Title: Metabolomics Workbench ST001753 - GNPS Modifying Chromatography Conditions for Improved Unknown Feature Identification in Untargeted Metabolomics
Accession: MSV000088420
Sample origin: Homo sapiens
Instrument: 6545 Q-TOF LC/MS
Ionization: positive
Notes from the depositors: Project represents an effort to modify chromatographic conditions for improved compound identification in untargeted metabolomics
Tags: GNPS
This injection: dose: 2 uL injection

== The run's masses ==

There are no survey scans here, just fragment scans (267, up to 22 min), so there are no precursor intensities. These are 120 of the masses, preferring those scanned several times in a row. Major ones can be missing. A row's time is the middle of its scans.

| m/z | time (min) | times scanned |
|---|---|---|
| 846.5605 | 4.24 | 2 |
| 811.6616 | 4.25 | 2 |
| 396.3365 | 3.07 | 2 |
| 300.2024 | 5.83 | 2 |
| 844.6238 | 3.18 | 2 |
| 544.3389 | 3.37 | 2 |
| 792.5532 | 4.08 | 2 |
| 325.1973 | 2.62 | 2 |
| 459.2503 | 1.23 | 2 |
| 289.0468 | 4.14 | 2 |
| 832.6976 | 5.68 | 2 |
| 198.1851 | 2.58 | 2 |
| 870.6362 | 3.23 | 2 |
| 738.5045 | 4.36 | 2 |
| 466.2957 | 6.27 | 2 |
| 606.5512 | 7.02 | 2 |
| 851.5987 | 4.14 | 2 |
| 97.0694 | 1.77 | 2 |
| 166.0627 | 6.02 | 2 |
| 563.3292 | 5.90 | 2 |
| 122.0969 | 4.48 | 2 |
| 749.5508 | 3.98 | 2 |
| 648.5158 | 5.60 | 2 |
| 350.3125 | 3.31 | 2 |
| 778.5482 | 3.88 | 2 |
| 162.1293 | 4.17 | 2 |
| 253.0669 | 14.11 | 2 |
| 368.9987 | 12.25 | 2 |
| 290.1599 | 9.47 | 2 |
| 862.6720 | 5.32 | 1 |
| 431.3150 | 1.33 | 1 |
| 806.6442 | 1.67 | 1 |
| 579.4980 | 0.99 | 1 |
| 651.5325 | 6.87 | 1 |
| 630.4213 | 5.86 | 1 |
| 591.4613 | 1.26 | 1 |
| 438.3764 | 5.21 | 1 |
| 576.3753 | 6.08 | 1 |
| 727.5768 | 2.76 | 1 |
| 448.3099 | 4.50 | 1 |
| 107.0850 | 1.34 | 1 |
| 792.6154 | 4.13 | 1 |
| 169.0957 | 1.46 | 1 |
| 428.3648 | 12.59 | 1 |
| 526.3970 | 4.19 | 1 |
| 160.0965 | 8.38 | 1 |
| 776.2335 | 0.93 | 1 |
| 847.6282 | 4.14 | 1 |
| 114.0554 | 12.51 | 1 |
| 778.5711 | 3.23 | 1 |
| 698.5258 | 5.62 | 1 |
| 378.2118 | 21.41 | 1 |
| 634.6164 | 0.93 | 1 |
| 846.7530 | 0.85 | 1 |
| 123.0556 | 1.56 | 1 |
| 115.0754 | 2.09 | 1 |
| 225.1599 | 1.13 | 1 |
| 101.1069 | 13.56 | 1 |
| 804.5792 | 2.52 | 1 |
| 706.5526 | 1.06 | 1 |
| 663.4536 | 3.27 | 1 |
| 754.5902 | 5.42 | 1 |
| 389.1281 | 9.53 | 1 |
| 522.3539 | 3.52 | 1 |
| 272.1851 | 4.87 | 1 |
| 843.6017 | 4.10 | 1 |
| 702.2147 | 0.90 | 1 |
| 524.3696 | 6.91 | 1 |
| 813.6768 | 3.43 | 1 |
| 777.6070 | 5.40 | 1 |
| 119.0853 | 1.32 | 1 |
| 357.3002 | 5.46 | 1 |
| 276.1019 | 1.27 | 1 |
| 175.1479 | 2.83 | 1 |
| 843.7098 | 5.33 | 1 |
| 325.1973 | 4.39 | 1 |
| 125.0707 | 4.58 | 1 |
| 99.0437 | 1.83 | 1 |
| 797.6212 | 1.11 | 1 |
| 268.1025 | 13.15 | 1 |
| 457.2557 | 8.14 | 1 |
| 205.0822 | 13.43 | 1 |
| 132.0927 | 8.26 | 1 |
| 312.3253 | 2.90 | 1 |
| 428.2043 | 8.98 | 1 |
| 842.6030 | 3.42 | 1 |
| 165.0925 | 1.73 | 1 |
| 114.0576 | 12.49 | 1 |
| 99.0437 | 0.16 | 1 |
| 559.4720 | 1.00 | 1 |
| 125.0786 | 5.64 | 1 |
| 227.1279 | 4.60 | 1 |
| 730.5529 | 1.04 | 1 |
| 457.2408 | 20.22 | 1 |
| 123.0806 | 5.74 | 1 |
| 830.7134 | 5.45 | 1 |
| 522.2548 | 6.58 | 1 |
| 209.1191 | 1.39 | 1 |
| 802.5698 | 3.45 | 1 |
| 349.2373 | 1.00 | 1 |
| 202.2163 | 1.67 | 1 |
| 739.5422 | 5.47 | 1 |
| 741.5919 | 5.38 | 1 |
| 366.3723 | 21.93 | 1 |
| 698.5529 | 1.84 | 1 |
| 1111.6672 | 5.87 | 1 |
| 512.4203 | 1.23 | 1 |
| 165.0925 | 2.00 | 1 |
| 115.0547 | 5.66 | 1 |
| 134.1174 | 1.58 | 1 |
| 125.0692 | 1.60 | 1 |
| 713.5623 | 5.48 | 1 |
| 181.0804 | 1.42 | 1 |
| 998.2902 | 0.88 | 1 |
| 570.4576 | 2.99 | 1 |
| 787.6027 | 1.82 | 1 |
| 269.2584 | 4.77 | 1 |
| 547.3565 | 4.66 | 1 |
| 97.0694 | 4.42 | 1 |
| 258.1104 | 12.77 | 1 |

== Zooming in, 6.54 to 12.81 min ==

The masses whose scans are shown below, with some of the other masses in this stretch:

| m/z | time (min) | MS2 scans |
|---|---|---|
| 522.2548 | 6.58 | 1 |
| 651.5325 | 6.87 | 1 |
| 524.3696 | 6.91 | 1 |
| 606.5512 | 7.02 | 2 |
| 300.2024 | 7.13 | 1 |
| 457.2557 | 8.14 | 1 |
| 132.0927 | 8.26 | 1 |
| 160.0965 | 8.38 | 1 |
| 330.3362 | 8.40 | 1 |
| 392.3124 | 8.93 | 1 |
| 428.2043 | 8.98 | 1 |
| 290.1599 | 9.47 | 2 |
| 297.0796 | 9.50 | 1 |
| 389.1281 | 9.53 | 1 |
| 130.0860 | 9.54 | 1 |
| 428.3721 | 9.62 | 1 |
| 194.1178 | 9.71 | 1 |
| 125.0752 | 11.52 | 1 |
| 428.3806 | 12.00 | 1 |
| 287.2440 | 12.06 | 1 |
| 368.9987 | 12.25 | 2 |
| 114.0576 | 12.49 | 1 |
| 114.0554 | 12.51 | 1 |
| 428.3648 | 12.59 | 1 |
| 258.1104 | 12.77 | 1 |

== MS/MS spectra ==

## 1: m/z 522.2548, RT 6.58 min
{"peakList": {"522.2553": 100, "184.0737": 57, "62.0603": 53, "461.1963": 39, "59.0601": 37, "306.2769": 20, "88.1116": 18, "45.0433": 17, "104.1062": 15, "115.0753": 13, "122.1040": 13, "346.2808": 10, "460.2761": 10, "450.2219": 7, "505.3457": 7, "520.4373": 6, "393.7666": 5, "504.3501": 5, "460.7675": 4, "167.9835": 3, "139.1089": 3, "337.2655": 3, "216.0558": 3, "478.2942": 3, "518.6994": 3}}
Low-mass fragments fit 104.1062 C5H14NO+, 88.1116 C5H14N+, 62.0603 C2H8NO+, 59.0601 C2H7N2+. Possible markers: 104.1062 (choline).

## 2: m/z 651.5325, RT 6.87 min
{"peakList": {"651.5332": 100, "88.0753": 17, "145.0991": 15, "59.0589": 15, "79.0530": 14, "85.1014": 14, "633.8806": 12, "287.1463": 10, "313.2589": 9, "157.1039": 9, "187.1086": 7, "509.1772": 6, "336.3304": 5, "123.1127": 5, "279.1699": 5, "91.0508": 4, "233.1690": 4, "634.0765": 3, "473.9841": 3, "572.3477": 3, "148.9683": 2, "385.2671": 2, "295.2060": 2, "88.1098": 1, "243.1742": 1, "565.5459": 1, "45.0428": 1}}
Low-mass fragments fit 88.0753 C4H10NO+, 85.1014 C6H13+.

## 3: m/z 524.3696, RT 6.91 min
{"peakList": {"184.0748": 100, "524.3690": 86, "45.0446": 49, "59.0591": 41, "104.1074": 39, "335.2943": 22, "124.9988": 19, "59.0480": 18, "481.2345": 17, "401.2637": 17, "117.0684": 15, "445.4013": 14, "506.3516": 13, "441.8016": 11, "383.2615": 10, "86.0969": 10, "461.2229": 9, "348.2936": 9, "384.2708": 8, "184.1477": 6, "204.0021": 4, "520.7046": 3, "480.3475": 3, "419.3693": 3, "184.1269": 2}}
Fragments are those of a lysophosphatidylcholine. Mass fits LPC 18:0, C26H54NO7P, as [M+H]+. The spectrum gives chain length, not branching or attachment site.
Assigned peaks: 59.0480 C3H7O+; 86.0969 C5H12N+; 104.1074 C5H14NO+; 124.9988 C2H6O4P+; 184.0748 C12H10NO+; 401.2637 C18H42O7P+ (loss of C8H13N); 524.3690 precursor

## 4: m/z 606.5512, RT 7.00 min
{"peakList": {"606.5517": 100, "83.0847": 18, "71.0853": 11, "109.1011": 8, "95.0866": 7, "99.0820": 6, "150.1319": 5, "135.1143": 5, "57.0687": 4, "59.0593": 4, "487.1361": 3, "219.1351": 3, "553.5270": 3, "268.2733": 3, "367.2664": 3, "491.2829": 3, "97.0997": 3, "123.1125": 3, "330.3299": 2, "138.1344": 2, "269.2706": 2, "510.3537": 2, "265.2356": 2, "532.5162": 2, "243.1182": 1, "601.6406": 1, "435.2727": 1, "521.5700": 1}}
Low-mass fragments fit 109.1011 C8H13+, 83.0847 C6H11+, 71.0853 C5H11+, 59.0593 C2H7N2+, 57.0687 C4H9+.

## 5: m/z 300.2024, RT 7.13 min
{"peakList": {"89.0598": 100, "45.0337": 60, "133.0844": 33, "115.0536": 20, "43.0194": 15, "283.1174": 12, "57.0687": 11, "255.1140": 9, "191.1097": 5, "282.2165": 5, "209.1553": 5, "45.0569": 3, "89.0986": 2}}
[M+NH4]+ of C12H26O7; probably Hexaethylene glycol, OCCOCCOCCOCCOCCOCCO or a near isomer. Confidence 0.81.
Possible structures for C12H26O7 [M+NH4]+ (probability): Hexaethylene glycol, OCCOCCOCCOCCOCCOCCO, p=0.44; something else, p=0.56
Assigned peaks: 45.0337 C2H5O+; 57.0687 C4H9+; 89.0598 C4H9O2+; 115.0536 C9H7+

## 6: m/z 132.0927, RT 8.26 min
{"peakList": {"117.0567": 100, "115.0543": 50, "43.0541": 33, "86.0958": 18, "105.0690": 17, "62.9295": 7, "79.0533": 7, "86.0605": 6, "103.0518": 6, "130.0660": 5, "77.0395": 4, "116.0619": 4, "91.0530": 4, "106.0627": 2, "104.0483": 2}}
Unassigned.

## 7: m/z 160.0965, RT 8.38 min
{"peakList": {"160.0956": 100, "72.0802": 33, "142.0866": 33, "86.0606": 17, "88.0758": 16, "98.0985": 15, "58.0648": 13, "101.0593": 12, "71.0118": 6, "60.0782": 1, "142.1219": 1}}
The ion is C7H14NO3+. Confidence 0.97.
Assigned peaks: 58.0648 C3H8N+ (loss of C4H6O3); 71.0118 C3H3O2+ (loss of C4H11NO); 72.0802 C4H10N+ (loss of C3H4O3); 86.0606 C4H8NO+ (loss of C3H6O2); 88.0758 C4H10NO+ (loss of C3H4O2); 101.0593 C5H9O2+ (loss of C2H5NO); 142.0866 C7H12NO2+ (loss of H2O); 160.0956 precursor

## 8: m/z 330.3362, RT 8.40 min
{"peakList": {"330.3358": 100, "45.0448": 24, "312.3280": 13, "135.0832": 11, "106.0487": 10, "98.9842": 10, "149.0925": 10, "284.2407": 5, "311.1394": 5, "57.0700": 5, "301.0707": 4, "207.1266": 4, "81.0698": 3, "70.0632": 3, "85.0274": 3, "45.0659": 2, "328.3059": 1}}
Best ion formula, uncertain: C20H44NO2+.

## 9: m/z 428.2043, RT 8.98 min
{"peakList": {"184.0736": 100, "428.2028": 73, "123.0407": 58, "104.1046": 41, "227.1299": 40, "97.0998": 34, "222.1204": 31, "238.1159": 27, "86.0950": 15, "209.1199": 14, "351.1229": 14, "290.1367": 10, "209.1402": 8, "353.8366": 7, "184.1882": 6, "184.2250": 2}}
Best ion formula, uncertain: C17H35NO9P+. This scan alone may not settle the call.

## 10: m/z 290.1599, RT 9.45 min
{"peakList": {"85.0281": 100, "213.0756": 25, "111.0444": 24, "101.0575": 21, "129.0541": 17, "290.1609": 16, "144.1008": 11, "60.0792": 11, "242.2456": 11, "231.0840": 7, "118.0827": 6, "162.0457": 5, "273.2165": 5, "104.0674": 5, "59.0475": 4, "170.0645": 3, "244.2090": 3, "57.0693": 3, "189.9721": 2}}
Lipid CAR 6:1;O2 (C13H23NO6, [M+H]+), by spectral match. Compound class: acylcarnitine.
Assigned peaks: 85.0281 C4H5O2+; 111.0444 C6H7O2+ (loss of C7H17NO4); 129.0541 C6H9O3+ (loss of C7H15NO3); 144.1008 C7H14NO2+ (loss of C6H10O4); 213.0756 C10H13O5+; 290.1609 precursor

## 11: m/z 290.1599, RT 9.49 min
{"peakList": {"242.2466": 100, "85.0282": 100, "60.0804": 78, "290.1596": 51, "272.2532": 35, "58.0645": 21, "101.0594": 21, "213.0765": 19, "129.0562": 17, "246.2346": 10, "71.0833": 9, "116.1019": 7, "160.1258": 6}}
[M+H]+ of CAR 6:1;O2, C13H23NO6 (rule-based lipid annotation).
Assigned peaks: 58.0645 C3H8N+; 60.0804 C3H10N+; 85.0282 C4H5O2+; 101.0594 C5H9O2+ (loss of C8H15NO4); 129.0562 C9H7N+•; 213.0765 C10H13O5+; 290.1596 precursor

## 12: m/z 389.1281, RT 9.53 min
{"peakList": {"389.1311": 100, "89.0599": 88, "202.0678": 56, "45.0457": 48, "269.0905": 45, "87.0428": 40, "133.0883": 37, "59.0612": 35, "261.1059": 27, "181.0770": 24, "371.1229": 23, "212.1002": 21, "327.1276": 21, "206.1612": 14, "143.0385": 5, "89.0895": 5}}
Low-mass fragments fit 89.0599 C4H9O2+, 87.0428 C4H7O2+, 59.0612 C2H7N2+. Possible markers: 89.0599 (polyethylene glycol unit).

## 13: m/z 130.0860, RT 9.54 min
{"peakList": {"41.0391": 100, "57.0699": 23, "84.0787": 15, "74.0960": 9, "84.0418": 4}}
The ion is C6H12NO2+. Confidence 1.00.
Assigned peaks: 41.0391 C3H5+ (loss of C3H7NO2); 57.0699 C4H9+ (loss of C2H3NO2); 74.0960 C4H12N+ (loss of C2O2)

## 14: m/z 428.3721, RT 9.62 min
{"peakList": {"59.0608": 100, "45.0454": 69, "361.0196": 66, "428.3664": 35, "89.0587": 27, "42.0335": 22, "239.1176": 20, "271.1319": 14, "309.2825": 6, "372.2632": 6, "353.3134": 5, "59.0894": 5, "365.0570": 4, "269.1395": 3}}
Low-mass fragments fit 89.0587 C4H9O2+, 59.0608 C2H7N2+, 42.0335 C2H4N+. Possible markers: 89.0587 (polyethylene glycol unit).

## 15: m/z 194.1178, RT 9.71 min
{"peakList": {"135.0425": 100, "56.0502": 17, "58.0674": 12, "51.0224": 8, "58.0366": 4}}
The ion is C11H16NO2+. This scan alone may not settle the call. Much of the strong signal is not assigned to this ion.

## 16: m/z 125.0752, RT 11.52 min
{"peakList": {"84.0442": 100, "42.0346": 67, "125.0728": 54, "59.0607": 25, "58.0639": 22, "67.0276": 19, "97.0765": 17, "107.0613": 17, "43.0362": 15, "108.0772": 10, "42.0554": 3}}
Unassigned.

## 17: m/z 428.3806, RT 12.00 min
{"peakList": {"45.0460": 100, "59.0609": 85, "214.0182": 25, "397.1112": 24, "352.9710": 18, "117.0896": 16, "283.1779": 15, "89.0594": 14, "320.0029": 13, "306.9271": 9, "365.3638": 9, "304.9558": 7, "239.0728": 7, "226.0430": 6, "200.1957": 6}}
Low-mass fragments fit 89.0594 C4H9O2+, 59.0609 C2H7N2+.

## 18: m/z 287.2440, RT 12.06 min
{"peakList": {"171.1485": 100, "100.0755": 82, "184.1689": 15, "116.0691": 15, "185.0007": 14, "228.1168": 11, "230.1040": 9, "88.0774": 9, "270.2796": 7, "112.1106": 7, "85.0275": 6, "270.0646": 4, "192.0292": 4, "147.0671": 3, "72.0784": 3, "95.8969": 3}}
[M+H]+ of C14H30N4O2; best candidate, uncertain: N1,N12-Diacetylspermine, CC(=O)NCCCNCCCCNCCCNC(C)=O. Confidence 0.69. Likely class: Carboximidic acids and derivatives.
Possible structures for C14H30N4O2 [M+H]+ (probability): N1,N12-Diacetylspermine, CC(=O)NCCCNCCCCNCCCNC(C)=O, p=0.69; something else, p=0.31
Assigned peaks: 85.0275 C4H5O2+; 100.0755 C5H10NO+ (loss of C9H21N3O); 171.1485 C9H19N2O+ (loss of C5H12N2O); 184.1689 C11H22NO+ (loss of C3H9N3O)

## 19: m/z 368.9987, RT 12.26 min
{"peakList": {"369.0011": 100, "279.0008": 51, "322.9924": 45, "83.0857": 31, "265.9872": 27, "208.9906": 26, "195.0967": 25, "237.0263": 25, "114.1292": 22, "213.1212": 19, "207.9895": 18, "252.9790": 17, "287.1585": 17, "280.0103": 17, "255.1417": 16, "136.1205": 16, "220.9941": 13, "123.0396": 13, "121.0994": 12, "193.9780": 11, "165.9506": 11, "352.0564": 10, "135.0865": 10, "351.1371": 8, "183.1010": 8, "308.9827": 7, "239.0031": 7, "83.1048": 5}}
Neutral losses: CH2O2 to 322.9924. Low-mass fragments fit 83.0857 C6H11+.

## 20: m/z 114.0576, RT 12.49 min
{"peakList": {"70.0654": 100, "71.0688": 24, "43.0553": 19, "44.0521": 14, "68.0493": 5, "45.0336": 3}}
Low-mass fragments fit 43.0553 C3H7+.

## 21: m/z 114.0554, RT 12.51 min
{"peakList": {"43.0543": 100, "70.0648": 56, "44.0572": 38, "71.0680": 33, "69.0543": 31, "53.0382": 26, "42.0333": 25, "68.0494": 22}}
Ion C5H8NO2+, likely [M+H]+ of C5H7NO2; structure open. Confidence 0.96.
Possible structures for C5H7NO2 [M+H]+ (probability): 3,4-Dihydro-2H-pyrrole-5-carboxylic acid, O=C(O)C1=NCCC1, p=0.44; something else, p=0.56
Assigned peaks: 42.0333 C2H4N+ (loss of C3H4O2); 43.0543 C3H7+ (loss of C2HNO2); 53.0382 C4H5+ (loss of CH3NO2); 68.0494 C4H6N+ (loss of CH2O2); 70.0648 C4H8N+ (loss of CO2)

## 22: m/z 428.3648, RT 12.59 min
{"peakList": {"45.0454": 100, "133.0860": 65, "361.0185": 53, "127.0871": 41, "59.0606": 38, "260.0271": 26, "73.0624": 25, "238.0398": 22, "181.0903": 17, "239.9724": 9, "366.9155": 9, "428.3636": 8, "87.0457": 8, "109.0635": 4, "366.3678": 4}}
Low-mass fragments fit 127.0871 C6H11N2O+, 59.0606 C2H7N2+.

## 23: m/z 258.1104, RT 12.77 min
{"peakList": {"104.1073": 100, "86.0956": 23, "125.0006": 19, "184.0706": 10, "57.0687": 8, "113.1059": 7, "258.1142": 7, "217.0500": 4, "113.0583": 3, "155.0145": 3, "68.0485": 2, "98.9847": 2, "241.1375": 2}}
Putatively Glycero-3-phosphocholine (C8H20NO6P, [M+H]+): C[N+](C)(C)CCOP(=O)([O-])OCC(O)CO. Belongs to Glycerophospholipids.
Assigned peaks: 86.0956 C5H12N+ (loss of C3H9O6P); 98.9847 H4O4P+ (loss of C8H17NO2); 104.1073 C5H14NO+ (loss of C3H7O5P); 125.0006 C2H6O4P+ (loss of C6H15NO2)

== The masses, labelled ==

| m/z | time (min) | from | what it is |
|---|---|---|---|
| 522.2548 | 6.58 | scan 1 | unknown |
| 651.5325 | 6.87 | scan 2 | unknown |
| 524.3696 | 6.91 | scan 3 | LPC 18:0, C26H54NO7P [M+H]+ |
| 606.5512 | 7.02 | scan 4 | unknown |
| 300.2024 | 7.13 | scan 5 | likely Hexaethylene glycol or an isomer, C12H26O7 [M+NH4]+, usually a lab contaminant |
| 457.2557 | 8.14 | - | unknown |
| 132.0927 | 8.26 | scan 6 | unknown |
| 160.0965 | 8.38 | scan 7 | C7H14NO3+ |
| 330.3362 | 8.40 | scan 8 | tentatively C20H44NO2+ |
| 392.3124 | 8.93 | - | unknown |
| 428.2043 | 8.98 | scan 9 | tentatively C17H35NO9P+ |
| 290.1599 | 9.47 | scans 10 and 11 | putatively CAR 6:1;O2, C13H23NO6 [M+H]+ |
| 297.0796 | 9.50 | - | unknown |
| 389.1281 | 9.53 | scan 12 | unknown |
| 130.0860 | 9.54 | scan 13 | C6H12NO2+ |
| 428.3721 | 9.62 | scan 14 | unknown |
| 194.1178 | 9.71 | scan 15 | probably C11H16NO2+ (the spectrum may be mixed) |
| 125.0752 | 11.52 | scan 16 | unknown |
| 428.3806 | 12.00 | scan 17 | unknown |
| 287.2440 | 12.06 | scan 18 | tentatively N1,N12-Diacetylspermine, C14H30N4O2 [M+H]+ |
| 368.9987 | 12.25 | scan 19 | unknown |
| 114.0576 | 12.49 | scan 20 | unknown |
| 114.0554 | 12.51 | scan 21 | probably C5H7NO2 [M+H]+ |
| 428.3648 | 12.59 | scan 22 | unknown |
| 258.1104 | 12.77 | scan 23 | putatively Glycero-3-phosphocholine, C8H20NO6P [M+H]+ |